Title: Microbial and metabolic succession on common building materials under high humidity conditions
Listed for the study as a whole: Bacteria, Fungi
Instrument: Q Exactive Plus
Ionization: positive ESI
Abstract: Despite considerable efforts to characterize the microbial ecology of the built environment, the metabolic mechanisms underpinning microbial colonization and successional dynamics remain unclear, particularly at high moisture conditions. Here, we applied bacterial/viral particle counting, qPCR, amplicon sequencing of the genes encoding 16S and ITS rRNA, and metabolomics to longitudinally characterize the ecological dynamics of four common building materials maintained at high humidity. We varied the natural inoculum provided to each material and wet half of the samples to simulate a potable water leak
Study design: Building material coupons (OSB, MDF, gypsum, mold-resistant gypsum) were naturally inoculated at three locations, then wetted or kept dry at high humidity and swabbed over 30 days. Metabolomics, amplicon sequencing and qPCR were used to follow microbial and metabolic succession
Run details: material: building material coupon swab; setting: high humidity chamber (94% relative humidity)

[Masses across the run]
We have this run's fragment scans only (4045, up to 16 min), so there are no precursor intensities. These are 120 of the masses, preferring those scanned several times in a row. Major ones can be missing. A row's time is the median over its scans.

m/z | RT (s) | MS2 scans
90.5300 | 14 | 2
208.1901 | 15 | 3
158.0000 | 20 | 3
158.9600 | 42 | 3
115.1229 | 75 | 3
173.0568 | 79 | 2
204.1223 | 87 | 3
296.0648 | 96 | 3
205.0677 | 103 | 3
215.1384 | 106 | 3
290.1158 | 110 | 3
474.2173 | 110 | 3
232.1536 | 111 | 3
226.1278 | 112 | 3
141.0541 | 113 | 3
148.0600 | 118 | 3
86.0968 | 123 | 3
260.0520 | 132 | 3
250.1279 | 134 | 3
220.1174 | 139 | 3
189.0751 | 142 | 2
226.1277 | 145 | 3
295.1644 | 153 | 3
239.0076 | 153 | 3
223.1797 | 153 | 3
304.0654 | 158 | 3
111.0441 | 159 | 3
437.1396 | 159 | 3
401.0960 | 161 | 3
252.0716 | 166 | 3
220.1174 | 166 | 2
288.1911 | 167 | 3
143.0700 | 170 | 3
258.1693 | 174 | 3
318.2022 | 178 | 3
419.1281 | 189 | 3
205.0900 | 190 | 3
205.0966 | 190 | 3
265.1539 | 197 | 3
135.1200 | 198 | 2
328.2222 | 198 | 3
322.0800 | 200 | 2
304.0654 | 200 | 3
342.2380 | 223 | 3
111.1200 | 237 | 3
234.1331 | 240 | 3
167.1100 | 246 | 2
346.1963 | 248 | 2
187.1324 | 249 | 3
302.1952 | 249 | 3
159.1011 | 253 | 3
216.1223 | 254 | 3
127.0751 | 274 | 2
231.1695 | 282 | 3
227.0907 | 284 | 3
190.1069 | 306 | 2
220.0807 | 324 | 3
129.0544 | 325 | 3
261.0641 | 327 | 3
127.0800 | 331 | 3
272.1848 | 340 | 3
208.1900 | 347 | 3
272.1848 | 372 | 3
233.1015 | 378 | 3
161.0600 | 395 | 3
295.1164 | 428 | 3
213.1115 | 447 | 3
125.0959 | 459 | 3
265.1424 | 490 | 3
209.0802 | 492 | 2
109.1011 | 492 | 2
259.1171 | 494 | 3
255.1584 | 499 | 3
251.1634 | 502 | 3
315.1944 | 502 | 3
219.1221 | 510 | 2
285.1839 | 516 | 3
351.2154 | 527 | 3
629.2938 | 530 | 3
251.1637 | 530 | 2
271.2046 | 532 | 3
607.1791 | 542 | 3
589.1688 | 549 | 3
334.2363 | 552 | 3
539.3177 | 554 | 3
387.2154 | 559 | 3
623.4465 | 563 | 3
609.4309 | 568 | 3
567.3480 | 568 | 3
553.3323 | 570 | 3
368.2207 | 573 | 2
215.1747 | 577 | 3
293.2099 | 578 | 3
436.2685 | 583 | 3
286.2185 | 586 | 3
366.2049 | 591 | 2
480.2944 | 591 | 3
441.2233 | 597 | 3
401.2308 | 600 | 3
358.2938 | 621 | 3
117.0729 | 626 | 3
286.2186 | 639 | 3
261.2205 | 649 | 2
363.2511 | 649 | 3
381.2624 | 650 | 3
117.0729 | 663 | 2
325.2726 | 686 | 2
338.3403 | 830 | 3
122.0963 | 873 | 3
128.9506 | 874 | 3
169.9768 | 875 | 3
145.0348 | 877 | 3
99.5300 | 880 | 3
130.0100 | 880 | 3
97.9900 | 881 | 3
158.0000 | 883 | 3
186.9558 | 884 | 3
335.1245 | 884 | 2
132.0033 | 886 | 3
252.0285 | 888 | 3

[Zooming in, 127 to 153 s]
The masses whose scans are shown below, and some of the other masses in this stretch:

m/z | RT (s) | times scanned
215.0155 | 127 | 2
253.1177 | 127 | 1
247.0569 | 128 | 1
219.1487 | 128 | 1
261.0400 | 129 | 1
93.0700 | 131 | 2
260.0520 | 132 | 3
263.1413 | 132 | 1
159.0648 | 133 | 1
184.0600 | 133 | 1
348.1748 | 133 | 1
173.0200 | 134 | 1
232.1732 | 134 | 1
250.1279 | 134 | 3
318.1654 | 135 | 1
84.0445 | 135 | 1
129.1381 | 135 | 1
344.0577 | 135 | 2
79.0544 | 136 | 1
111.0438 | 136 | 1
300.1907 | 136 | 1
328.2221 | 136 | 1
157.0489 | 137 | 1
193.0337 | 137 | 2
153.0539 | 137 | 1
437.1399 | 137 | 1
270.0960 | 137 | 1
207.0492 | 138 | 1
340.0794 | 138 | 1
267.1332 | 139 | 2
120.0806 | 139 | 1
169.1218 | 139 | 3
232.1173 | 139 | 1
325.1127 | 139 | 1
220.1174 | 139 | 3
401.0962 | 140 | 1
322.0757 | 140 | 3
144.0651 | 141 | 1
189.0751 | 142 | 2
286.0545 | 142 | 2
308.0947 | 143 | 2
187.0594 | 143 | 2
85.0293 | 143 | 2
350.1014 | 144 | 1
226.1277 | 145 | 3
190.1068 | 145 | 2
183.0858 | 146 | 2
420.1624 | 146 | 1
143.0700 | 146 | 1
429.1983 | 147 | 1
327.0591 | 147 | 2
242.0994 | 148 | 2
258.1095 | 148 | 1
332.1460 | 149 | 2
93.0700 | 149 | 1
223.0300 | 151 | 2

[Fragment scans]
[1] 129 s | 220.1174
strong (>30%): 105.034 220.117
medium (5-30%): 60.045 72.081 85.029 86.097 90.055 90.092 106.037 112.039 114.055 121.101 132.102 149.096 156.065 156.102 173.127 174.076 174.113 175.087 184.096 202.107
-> Likely formula C9H17NO5 ([M+H]+, ion C9H18NO5+). Estimated probability 0.90.
Peak formulas, by exact mass: 60.045 C2H6NO+; 72.081 C4H10N+; 85.029 C4H5O2+; 86.097 C5H12N+; 90.055 C3H8NO2+; 90.092 C4H12NO+; 105.034 C7H5O+; 112.039 C5H6NO2+; 114.055 C5H8NO2+; 132.102 C6H14NO2+ (C3H4O3 lost); 156.065 C7H10NO3+; 156.102 C8H14NO2+ (CH2O2 + H2O lost); 174.076 C7H12NO4+ (C2H6O lost); 174.113 C8H16NO3+ (CH2O2 lost); 184.096 C9H14NO3+ (2 H2O lost); 202.107 C9H16NO4+ (H2O lost); 220.117 C9H18NO5+ precursor

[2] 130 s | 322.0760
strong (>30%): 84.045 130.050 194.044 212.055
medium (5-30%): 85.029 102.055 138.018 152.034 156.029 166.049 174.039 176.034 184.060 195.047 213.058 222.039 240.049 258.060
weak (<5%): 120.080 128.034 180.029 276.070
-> Likely formula C11H15NO10 ([M+H]+, ion C11H16NO10+). Estimated probability 1.00. Likely class: Carboxylic acids and derivatives.
Peak formulas, by exact mass: 84.045 C4H6NO+; 85.029 C4H5O2+; 102.055 C4H8NO2+; 130.050 C5H8NO3+; 138.018 C6H4NO3+; 152.034 C7H6NO3+; 156.029 C6H6NO4+; 166.049 C8H8NO3+; 174.039 C6H8NO5+; 176.034 C9H6NO3+; 180.029 C8H6NO4+; 184.060 C8H10NO4+; 194.044 C9H8NO4+; 212.055 C9H10NO5+; 222.039 C10H8NO5+; 240.049 C10H10NO6+; 258.060 C10H12NO7+ (CH2O2 + H2O lost); 276.070 C10H14NO8+ (CH2O2 lost)

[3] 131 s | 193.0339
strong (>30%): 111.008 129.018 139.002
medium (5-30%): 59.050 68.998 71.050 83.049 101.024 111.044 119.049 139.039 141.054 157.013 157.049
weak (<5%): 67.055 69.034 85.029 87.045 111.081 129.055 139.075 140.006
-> Likely formula C6H8O7 ([M+H]+, ion C6H9O7+). Estimated probability 0.96. Likely class: Carboxylic acids and derivatives.
Peak formulas, by exact mass: 59.050 C3H7O+; 68.998 C3HO2+; 69.034 C4H5O+; 71.050 C4H7O+; 87.045 C4H7O2+; 101.024 C4H5O3+ (C2H4O4 lost); 111.008 C5H3O3+; 129.018 C5H5O4+ (CH2O2 + H2O lost); 157.013 C6H5O5+ (2 H2O lost)
Structure candidates for C6H8O7 [M+H]+, most likely first: Citric acid, O=C(O)CC(O)(CC(=O)O)C(=O)O (0.42); 2,3,4,5-tetrahydroxy-6-oxohex-2-enoic acid, O=CC(O)C(O)C(O)=C(O)C(=O)O (0.17); 2-[(3R)-3,5,5-trihydroxy-2-oxooxolan-3-yl]acetic acid, O=C(O)CC1(O)CC(O)(O)OC1=O (0.05); 3,5,6-trihydroxy-4-oxooxane-2-carboxylic acid, O=C1C(O)C(O)OC(C(=O)O)C1O (0.05); none of these (0.31)

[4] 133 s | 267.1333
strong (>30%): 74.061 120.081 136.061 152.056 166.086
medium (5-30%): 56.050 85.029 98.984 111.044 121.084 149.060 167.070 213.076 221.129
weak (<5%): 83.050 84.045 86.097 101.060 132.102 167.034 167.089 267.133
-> Tentatively H-Thr-Phe-OH, CC(O)C(N)C(=O)NC(Cc1ccccc1)C(=O)O or a related isomer (C13H18N2O4, [M+H]+). Estimated probability 0.53. Likely class: Carboxylic acids and derivatives.
Peak formulas, by exact mass: 56.050 C3H6N+; 74.061 C3H8NO+; 85.029 C4H5O2+; 111.044 C6H7O2+; 120.081 C8H10N+; 136.061 C4H10NO4+; 149.060 C9H9O2+; 166.086 C9H12NO2+; 167.070 C9H11O3+; 221.129 C12H17N2O2+ (CH2O2 lost); 267.133 C13H19N2O4+ precursor

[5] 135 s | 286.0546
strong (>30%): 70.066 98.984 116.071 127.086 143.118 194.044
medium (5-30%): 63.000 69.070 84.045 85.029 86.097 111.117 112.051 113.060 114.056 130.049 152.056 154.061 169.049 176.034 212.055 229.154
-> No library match. Candidate ion formulas, none certain: C11H12NO8+ 0.71. Top candidate: [M+H]+ of C11H11NO8. Assuming C11H12NO8+: fragments: 212.055 C9H10NO5+, 194.044 C9H8NO4+, 176.034 C9H6NO3+, 169.049 C8H9O4+, 130.049 C5H8NO3+, 114.056 C5H8NO2+, 113.060 C6H9O2+, 85.029 C4H5O2+, 84.045 C4H6NO+, 70.066 C4H8N+, 69.070 C5H9+. Mass differences fit C2H2O3 to 212.055.

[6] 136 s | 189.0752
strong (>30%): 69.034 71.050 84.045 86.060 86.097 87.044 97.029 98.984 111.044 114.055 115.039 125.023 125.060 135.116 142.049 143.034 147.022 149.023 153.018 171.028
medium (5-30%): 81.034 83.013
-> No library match. No confident formula. Mass differences fit C2H6O to 143.034, CH2O2 + H2O to 125.060. Fragments with one fitting formula: 142.049 C6H8NO3+, 115.039 C5H7O3+, 114.055 C5H8NO2+, 97.029 C5H5O2+, 87.044 C4H7O2+, 86.060 C4H8NO+, 84.045 C4H6NO+, 83.013 C4H3O2+, 81.034 C5H5O+, 71.050 C4H7O+, 69.034 C4H5O+.

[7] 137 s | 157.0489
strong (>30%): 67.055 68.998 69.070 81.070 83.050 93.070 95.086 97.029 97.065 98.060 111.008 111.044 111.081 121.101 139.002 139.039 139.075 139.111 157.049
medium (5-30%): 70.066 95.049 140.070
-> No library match. No confident formula. Mass differences fit CH2O2 to 111.044, C2H6O to 111.008, C2H4O2 to 97.029, C2H2O3 to 83.050. Fragments with one fitting formula: 111.044 C6H7O2+, 111.008 C5H3O3+, 97.065 C6H9O+, 97.029 C5H5O2+, 95.049 C6H7O+, 83.050 C5H7O+, 81.070 C6H9+, 69.070 C5H9+, 67.055 C5H7+.

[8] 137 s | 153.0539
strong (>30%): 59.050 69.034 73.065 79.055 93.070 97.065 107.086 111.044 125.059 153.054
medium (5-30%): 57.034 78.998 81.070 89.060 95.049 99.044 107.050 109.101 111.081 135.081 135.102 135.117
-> Ion formula C8H9O3+; adduct and structure open. Estimated probability 0.99.
Peak formulas, by exact mass: 57.034 C3H5O+ (C5H4O2 lost); 69.034 C4H5O+ (C4H4O2 lost); 79.055 C6H7+ (C2H2O3 lost); 81.070 C6H9+ (C2O3 lost); 95.049 C6H7O+ (C2H2O2 lost); 97.065 C6H9O+ (C2O2 lost); 99.044 C5H7O2+ (C3H2O lost); 107.050 C7H7O+ (CH2O2 lost); 111.044 C6H7O2+ (C2H2O lost); 125.059 C7H9O2+ (CO lost); 153.054 C8H9O3+ precursor

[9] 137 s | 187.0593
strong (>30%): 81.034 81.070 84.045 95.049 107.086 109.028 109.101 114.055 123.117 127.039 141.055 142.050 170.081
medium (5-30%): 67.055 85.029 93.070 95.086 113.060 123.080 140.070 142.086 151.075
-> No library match. No confident formula. Mass differences fit CH2O2 to 141.055, C2H4O2 to 127.039, C2H2O3 to 113.060. Fragments with one fitting formula: 142.050 C6H8NO3+, 114.055 C5H8NO2+, 109.028 C6H5O2+, 95.049 C6H7O+, 85.029 C4H5O2+, 84.045 C4H6NO+, 81.070 C6H9+, 81.034 C5H5O+, 67.055 C5H7+.

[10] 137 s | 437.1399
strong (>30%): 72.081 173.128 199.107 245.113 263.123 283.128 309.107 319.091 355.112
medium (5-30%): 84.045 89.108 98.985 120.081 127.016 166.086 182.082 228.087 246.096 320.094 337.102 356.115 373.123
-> Tentatively Rhizoferrin, O=C(O)CC(O)(CC(=O)NCCCCNC(=O)CC(O)(CC(=O)O)C(=O)O)C(=O)O (C16H24N2O12, [M+H]+). Estimated probability 0.53. Likely class: Carboxylic acids and derivatives.
Peak formulas, by exact mass: 72.081 C4H10N+; 84.045 C4H6NO+; 89.108 C4H13N2+; 120.081 C8H10N+; 166.086 C9H12NO2+; 173.128 C8H17N2O2+; 182.082 C9H12NO3+; 199.107 C9H15N2O3+; 228.087 C10H14NO5+; 245.113 C10H17N2O5+; 263.123 C10H19N2O6+; 283.128 C13H19N2O5+; 309.107 C14H17N2O6+; 319.091 C15H15N2O6+; 337.102 C15H17N2O7+; 355.112 C15H19N2O8+; 373.123 C15H21N2O9+ (CH2O2 + H2O lost)
Structure candidates for C16H24N2O12 [M+H]+, most likely first: Rhizoferrin, O=C(O)CC(O)(CC(=O)NCCCCNC(=O)CC(O)(CC(=O)O)C(=O)O)C(=O)O (0.53); O=C(CC(O)C(C(=O)O)C(=O)O)NCCCCNC(=O)CC(O)C(C(=O)O)C(=O)O (0.10); none of these (0.37)

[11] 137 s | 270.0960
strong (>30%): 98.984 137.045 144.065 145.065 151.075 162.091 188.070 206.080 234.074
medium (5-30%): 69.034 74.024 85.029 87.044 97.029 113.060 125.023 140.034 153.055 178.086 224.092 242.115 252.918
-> Ion formula C12H16NO6+; adduct and structure open. Estimated probability 0.98.
Peak formulas, by exact mass: 69.034 C4H5O+; 74.024 C2H4NO2+; 85.029 C4H5O2+; 87.044 C4H7O2+; 97.029 C5H5O2+; 113.060 C6H9O2+; 125.023 C6H5O3+; 137.045 C4H9O5+; 140.034 C6H6NO3+; 144.065 C6H10NO3+; 145.065 C10H9O+; 151.075 C9H11O2+; 153.055 C8H9O3+; 162.091 C10H12NO+; 178.086 C10H12NO2+ (C2H4O4 lost); 188.070 C11H10NO2+; 206.080 C11H12NO3+ (CH2O2 + H2O lost); 224.092 C11H14NO4+ (CH2O2 lost)

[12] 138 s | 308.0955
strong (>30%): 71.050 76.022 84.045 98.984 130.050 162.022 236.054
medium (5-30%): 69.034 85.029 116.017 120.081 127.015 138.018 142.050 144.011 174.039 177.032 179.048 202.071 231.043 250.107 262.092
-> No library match. No confident formula. Mass differences fit CH2O2 to 262.092. Fragments with one fitting formula: 142.050 C6H8NO3+, 130.050 C5H8NO3+, 120.081 C8H10N+, 85.029 C4H5O2+, 84.045 C4H6NO+, 71.050 C4H7O+, 69.034 C4H5O+.

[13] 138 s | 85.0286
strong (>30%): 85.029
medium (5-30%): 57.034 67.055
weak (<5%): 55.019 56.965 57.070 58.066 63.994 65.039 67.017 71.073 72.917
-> Likely formula C4H4O2 ([M+H]+, ion C4H5O2+). Estimated probability 0.92.
Peak formulas, by exact mass: 55.019 C3H3O+ (CH2O lost); 57.034 C3H5O+ (CO lost); 67.017 C4H3O+ (H2O lost); 85.029 C4H5O2+ precursor
Structure candidates for C4H4O2 [M+H]+, most likely first: 2(5H)-Furanone, O=C1C=CCO1 (0.09); 2-methoxycycloprop-2-en-1-one, COc1cc1=O (0.04); none of these (0.87)

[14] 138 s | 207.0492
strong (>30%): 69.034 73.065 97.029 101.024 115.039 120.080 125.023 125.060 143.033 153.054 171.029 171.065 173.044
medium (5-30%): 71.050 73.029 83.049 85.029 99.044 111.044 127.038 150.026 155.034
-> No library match. No confident formula. Mass differences fit 2 H2O to 171.029, CH2O2 + H2O to 143.033. Fragments with one fitting formula: 115.039 C5H7O3+, 101.024 C4H5O3+, 99.044 C5H7O2+, 97.029 C5H5O2+, 85.029 C4H5O2+, 83.049 C5H7O+, 73.065 C4H9O+, 73.029 C3H5O2+, 71.050 C4H7O+, 69.034 C4H5O+.

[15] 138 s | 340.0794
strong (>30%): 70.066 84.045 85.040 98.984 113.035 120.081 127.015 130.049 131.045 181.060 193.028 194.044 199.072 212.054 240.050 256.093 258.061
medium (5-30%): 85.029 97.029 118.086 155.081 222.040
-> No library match. Candidate ion formulas, none certain: C12H15N5O5P+ 0.10. Fragments with one fitting formula: 130.049 C5H8NO3+, 120.081 C8H10N+, 118.086 C5H12NO2+, 97.029 C5H5O2+, 85.040 C3H5N2O+, 85.029 C4H5O2+, 84.045 C4H6NO+, 70.066 C4H8N+.

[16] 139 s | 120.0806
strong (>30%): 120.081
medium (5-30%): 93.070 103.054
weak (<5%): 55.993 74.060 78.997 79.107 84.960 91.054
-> Ion formula C8H10N+; adduct and structure open. Estimated probability 1.00.
Peak formulas, by exact mass: 91.054 C7H7+ (CH3N lost); 93.070 C7H9+ (HCN lost); 103.054 C8H7+ (NH3 lost); 120.081 C8H10N+ precursor

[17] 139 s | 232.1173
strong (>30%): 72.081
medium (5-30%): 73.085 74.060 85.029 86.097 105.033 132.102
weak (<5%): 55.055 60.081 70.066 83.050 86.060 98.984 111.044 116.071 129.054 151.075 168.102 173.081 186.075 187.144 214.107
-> Likely formula C10H17NO5 ([M+H]+, ion C10H18NO5+). Estimated probability 0.92. Likely class: Carboxylic acids and derivatives.
Peak formulas, by exact mass: 72.081 C4H10N+; 74.060 C3H8NO+; 85.029 C4H5O2+; 86.097 C5H12N+; 105.033 C7H5O+; 132.102 C6H14NO2+

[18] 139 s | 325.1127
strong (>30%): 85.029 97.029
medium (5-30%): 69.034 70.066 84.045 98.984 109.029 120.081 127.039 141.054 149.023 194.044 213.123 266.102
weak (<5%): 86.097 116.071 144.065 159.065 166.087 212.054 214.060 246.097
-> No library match. Candidate ion formulas, none certain: C13H17N4O6+ 0.21. Fragments with one fitting formula: 127.039 C6H7O3+, 120.081 C8H10N+, 109.029 C6H5O2+, 97.029 C5H5O2+, 85.029 C4H5O2+, 84.045 C4H6NO+, 70.066 C4H8N+, 69.034 C4H5O+.

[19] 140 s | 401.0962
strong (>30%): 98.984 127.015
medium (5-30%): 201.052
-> Ion formula probably C10H27O12P2+. Estimated probability 0.81.
Peak formulas, by exact mass: 98.984 H4O4P+; 127.015 C2H8O4P+; 201.052 C5H14O6P+

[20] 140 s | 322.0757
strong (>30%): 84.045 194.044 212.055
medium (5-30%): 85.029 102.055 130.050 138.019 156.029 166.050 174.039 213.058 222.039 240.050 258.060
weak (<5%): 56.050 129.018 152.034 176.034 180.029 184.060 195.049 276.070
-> Likely formula C11H15NO10 ([M+H]+, ion C11H16NO10+). Estimated probability 1.00. Likely class: Carboxylic acids and derivatives.
Peak formulas, by exact mass: 84.045 C4H6NO+; 85.029 C4H5O2+; 102.055 C4H8NO2+; 130.050 C5H8NO3+; 138.019 C6H4NO3+; 152.034 C7H6NO3+; 156.029 C6H6NO4+; 166.050 C8H8NO3+; 174.039 C6H8NO5+; 176.034 C9H6NO3+; 184.060 C8H10NO4+; 194.044 C9H8NO4+; 212.055 C9H10NO5+; 222.039 C10H8NO5+; 240.050 C10H10NO6+; 258.060 C10H12NO7+ (CH2O2 + H2O lost)

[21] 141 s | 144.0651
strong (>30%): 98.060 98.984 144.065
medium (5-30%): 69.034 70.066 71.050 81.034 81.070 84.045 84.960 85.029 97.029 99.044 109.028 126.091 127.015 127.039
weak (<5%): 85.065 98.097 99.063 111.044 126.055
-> Ion formula C6H10NO3+; adduct and structure open. Estimated probability 0.99.
Peak formulas, by exact mass: 69.034 C4H5O+ (C2H5NO2 lost); 70.066 C4H8N+ (C2H2O3 lost); 71.050 C4H7O+ (C2H3NO2 lost); 81.034 C5H5O+ (CH5NO2 lost); 84.045 C4H6NO+ (C2H4O2 lost); 85.029 C4H5O2+ (C2H5NO lost); 85.065 C5H9O+ (CHNO2 lost); 97.029 C5H5O2+ (CH5NO lost); 98.060 C5H8NO+ (CH2O2 lost); 99.044 C5H7O2+ (CH3NO lost); 109.028 C6H5O2+ (H2O + NH3 lost); 127.039 C6H7O3+ (NH3 lost); 144.065 C6H10NO3+ precursor

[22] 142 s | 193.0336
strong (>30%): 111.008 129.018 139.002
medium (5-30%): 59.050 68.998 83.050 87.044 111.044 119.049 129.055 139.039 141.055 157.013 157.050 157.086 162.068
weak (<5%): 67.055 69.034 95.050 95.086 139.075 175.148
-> Likely formula C6H8O7 ([M+H]+, ion C6H9O7+). Estimated probability 0.98.
Peak formulas, by exact mass: 59.050 C3H7O+; 68.998 C3HO2+; 69.034 C4H5O+; 87.044 C4H7O2+; 111.008 C5H3O3+; 129.018 C5H5O4+ (CH2O2 + H2O lost); 157.013 C6H5O5+ (2 H2O lost)
Structure candidates for C6H8O7 [M+H]+, most likely first: Citric acid, O=C(O)CC(O)(CC(=O)O)C(=O)O (0.48); 2-(dioxiran-3-ylmethyl)-2-hydroxybutanedioic acid, O=C(O)CC(O)(CC1OO1)C(=O)O (0.06); 2-[(3R)-3,5,5-trihydroxy-2-oxooxolan-3-yl]acetic acid, O=C(O)CC1(O)CC(O)(O)OC1=O (0.03); none of these (0.43)

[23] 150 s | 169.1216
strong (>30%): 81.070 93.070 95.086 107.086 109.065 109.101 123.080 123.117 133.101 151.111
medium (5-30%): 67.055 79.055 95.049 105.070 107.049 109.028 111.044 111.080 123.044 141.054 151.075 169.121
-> Ion formula C10H17O2+; adduct and structure open. Estimated probability 1.00.
Peak formulas, by exact mass: 67.055 C5H7+; 79.055 C6H7+ (C4H10O2 lost); 81.070 C6H9+ (C4H8O2 lost); 93.070 C7H9+ (C3H8O2 lost); 95.049 C6H7O+ (C4H10O lost); 95.086 C7H11+ (C3H6O2 lost); 105.070 C8H9+; 107.049 C7H7O+; 107.086 C8H11+ (C2H6O2 lost); 109.065 C7H9O+ (C3H8O lost); 109.101 C8H13+ (C2H4O2 lost); 111.044 C6H7O2+ (C4H10 lost); 111.080 C7H11O+ (C3H6O lost); 123.080 C8H11O+ (C2H6O lost); 123.117 C9H15+ (CH2O2 lost); 133.101 C10H13+ (2 H2O lost); 151.111 C10H15O+ (H2O lost); 169.121 C10H17O2+ precursor

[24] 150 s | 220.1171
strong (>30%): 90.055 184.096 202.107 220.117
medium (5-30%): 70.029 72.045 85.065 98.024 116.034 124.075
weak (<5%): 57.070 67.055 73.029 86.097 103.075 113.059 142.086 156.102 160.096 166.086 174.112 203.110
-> pantothenic acid, C9H17NO5, [M+H]+, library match (level 2). SMILES CC(C)(CO)C(O)C(=O)NCCC(=O)O Regioisomers cannot be ruled out by MS2. (Organic oxygen compounds > Organooxygen compounds).
Peak formulas, by exact mass: 67.055 C5H7+; 70.029 C3H4NO+; 72.045 C3H6NO+; 73.029 C3H5O2+; 85.065 C5H9O+; 90.055 C3H8NO2+; 98.024 C4H4NO2+; 103.075 C5H11O2+ from *C(O)C(C)(C)CO; 113.059 C6H9O2+; 116.034 C4H6NO3+ from *C(=O)NCCC(=O)O; 124.075 C7H10NO+; 142.086 C7H12NO2+ (C2H6O3 lost); 156.102 C8H14NO2+ (CH2O2 + H2O lost); 160.096 C7H14NO3+ from *CNC(=O)C(O)C(C)(C)CO; 174.112 C8H16NO3+ (CH2O2 lost); 184.096 C9H14NO3+ (2 H2O lost); 202.107 C9H16NO4+ (H2O lost); 220.117 C9H18NO5+ precursor

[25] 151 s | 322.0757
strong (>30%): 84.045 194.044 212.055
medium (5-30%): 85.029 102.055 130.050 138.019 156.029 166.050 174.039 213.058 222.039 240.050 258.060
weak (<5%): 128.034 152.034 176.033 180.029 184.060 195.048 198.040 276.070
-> Likely formula C11H15NO10 ([M+H]+, ion C11H16NO10+). Estimated probability 1.00. Likely class: Carboxylic acids and derivatives.
Peak formulas, by exact mass: 84.045 C4H6NO+; 85.029 C4H5O2+; 102.055 C4H8NO2+; 130.050 C5H8NO3+; 138.019 C6H4NO3+; 152.034 C7H6NO3+; 156.029 C6H6NO4+; 166.050 C8H8NO3+; 174.039 C6H8NO5+; 180.029 C8H6NO4+; 194.044 C9H8NO4+; 212.055 C9H10NO5+; 222.039 C10H8NO5+; 240.050 C10H10NO6+; 258.060 C10H12NO7+ (CH2O2 + H2O lost)

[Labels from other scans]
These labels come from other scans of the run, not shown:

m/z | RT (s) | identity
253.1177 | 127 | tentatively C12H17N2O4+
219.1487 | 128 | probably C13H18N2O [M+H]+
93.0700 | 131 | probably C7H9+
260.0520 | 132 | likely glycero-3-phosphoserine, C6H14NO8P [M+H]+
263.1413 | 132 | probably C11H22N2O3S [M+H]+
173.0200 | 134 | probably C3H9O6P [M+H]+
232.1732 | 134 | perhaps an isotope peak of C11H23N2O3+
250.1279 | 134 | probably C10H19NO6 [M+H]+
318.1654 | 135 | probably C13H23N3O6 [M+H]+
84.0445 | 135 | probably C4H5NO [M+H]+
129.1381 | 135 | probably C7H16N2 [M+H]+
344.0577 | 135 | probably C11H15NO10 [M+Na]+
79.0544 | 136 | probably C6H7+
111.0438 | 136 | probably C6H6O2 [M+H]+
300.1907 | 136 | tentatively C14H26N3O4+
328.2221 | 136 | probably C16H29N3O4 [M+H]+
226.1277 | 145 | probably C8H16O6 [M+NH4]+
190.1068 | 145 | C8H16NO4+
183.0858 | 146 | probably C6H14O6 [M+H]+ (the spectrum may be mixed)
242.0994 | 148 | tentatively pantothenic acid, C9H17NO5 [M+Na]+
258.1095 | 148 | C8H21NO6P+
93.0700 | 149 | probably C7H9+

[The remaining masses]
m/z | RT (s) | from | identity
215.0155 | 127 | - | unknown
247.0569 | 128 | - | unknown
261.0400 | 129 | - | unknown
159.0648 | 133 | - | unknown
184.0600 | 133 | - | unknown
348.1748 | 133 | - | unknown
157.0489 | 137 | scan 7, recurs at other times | unknown (perhaps background, or a peak's tail)
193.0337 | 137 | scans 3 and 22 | probably C6H8O7 [M+H]+
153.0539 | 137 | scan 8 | C8H9O3+
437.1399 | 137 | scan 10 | tentatively Rhizoferrin, C16H24N2O12 [M+H]+
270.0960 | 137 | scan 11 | C12H16NO6+
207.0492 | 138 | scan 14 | unknown
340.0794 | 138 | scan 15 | unknown
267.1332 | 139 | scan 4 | tentatively H-Thr-Phe-OH or an isomer, C13H18N2O4 [M+H]+
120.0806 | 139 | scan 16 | C8H10N+
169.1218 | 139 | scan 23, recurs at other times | C10H17O2+ (perhaps background, or a peak's tail)
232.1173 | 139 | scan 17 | probably C10H17NO5 [M+H]+
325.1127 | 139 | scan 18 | unknown
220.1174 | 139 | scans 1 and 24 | putatively pantothenic acid, C9H17NO5 [M+H]+
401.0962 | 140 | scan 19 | tentatively C10H27O12P2+
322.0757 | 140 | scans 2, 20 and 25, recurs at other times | probably C11H15NO10 [M+H]+ (perhaps background, or a peak's tail)
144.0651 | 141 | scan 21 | C6H10NO3+
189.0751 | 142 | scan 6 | unknown
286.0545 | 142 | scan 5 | unknown
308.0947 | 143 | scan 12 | unknown
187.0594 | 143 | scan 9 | unknown
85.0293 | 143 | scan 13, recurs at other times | probably C4H4O2 [M+H]+ (perhaps background, or a peak's tail)
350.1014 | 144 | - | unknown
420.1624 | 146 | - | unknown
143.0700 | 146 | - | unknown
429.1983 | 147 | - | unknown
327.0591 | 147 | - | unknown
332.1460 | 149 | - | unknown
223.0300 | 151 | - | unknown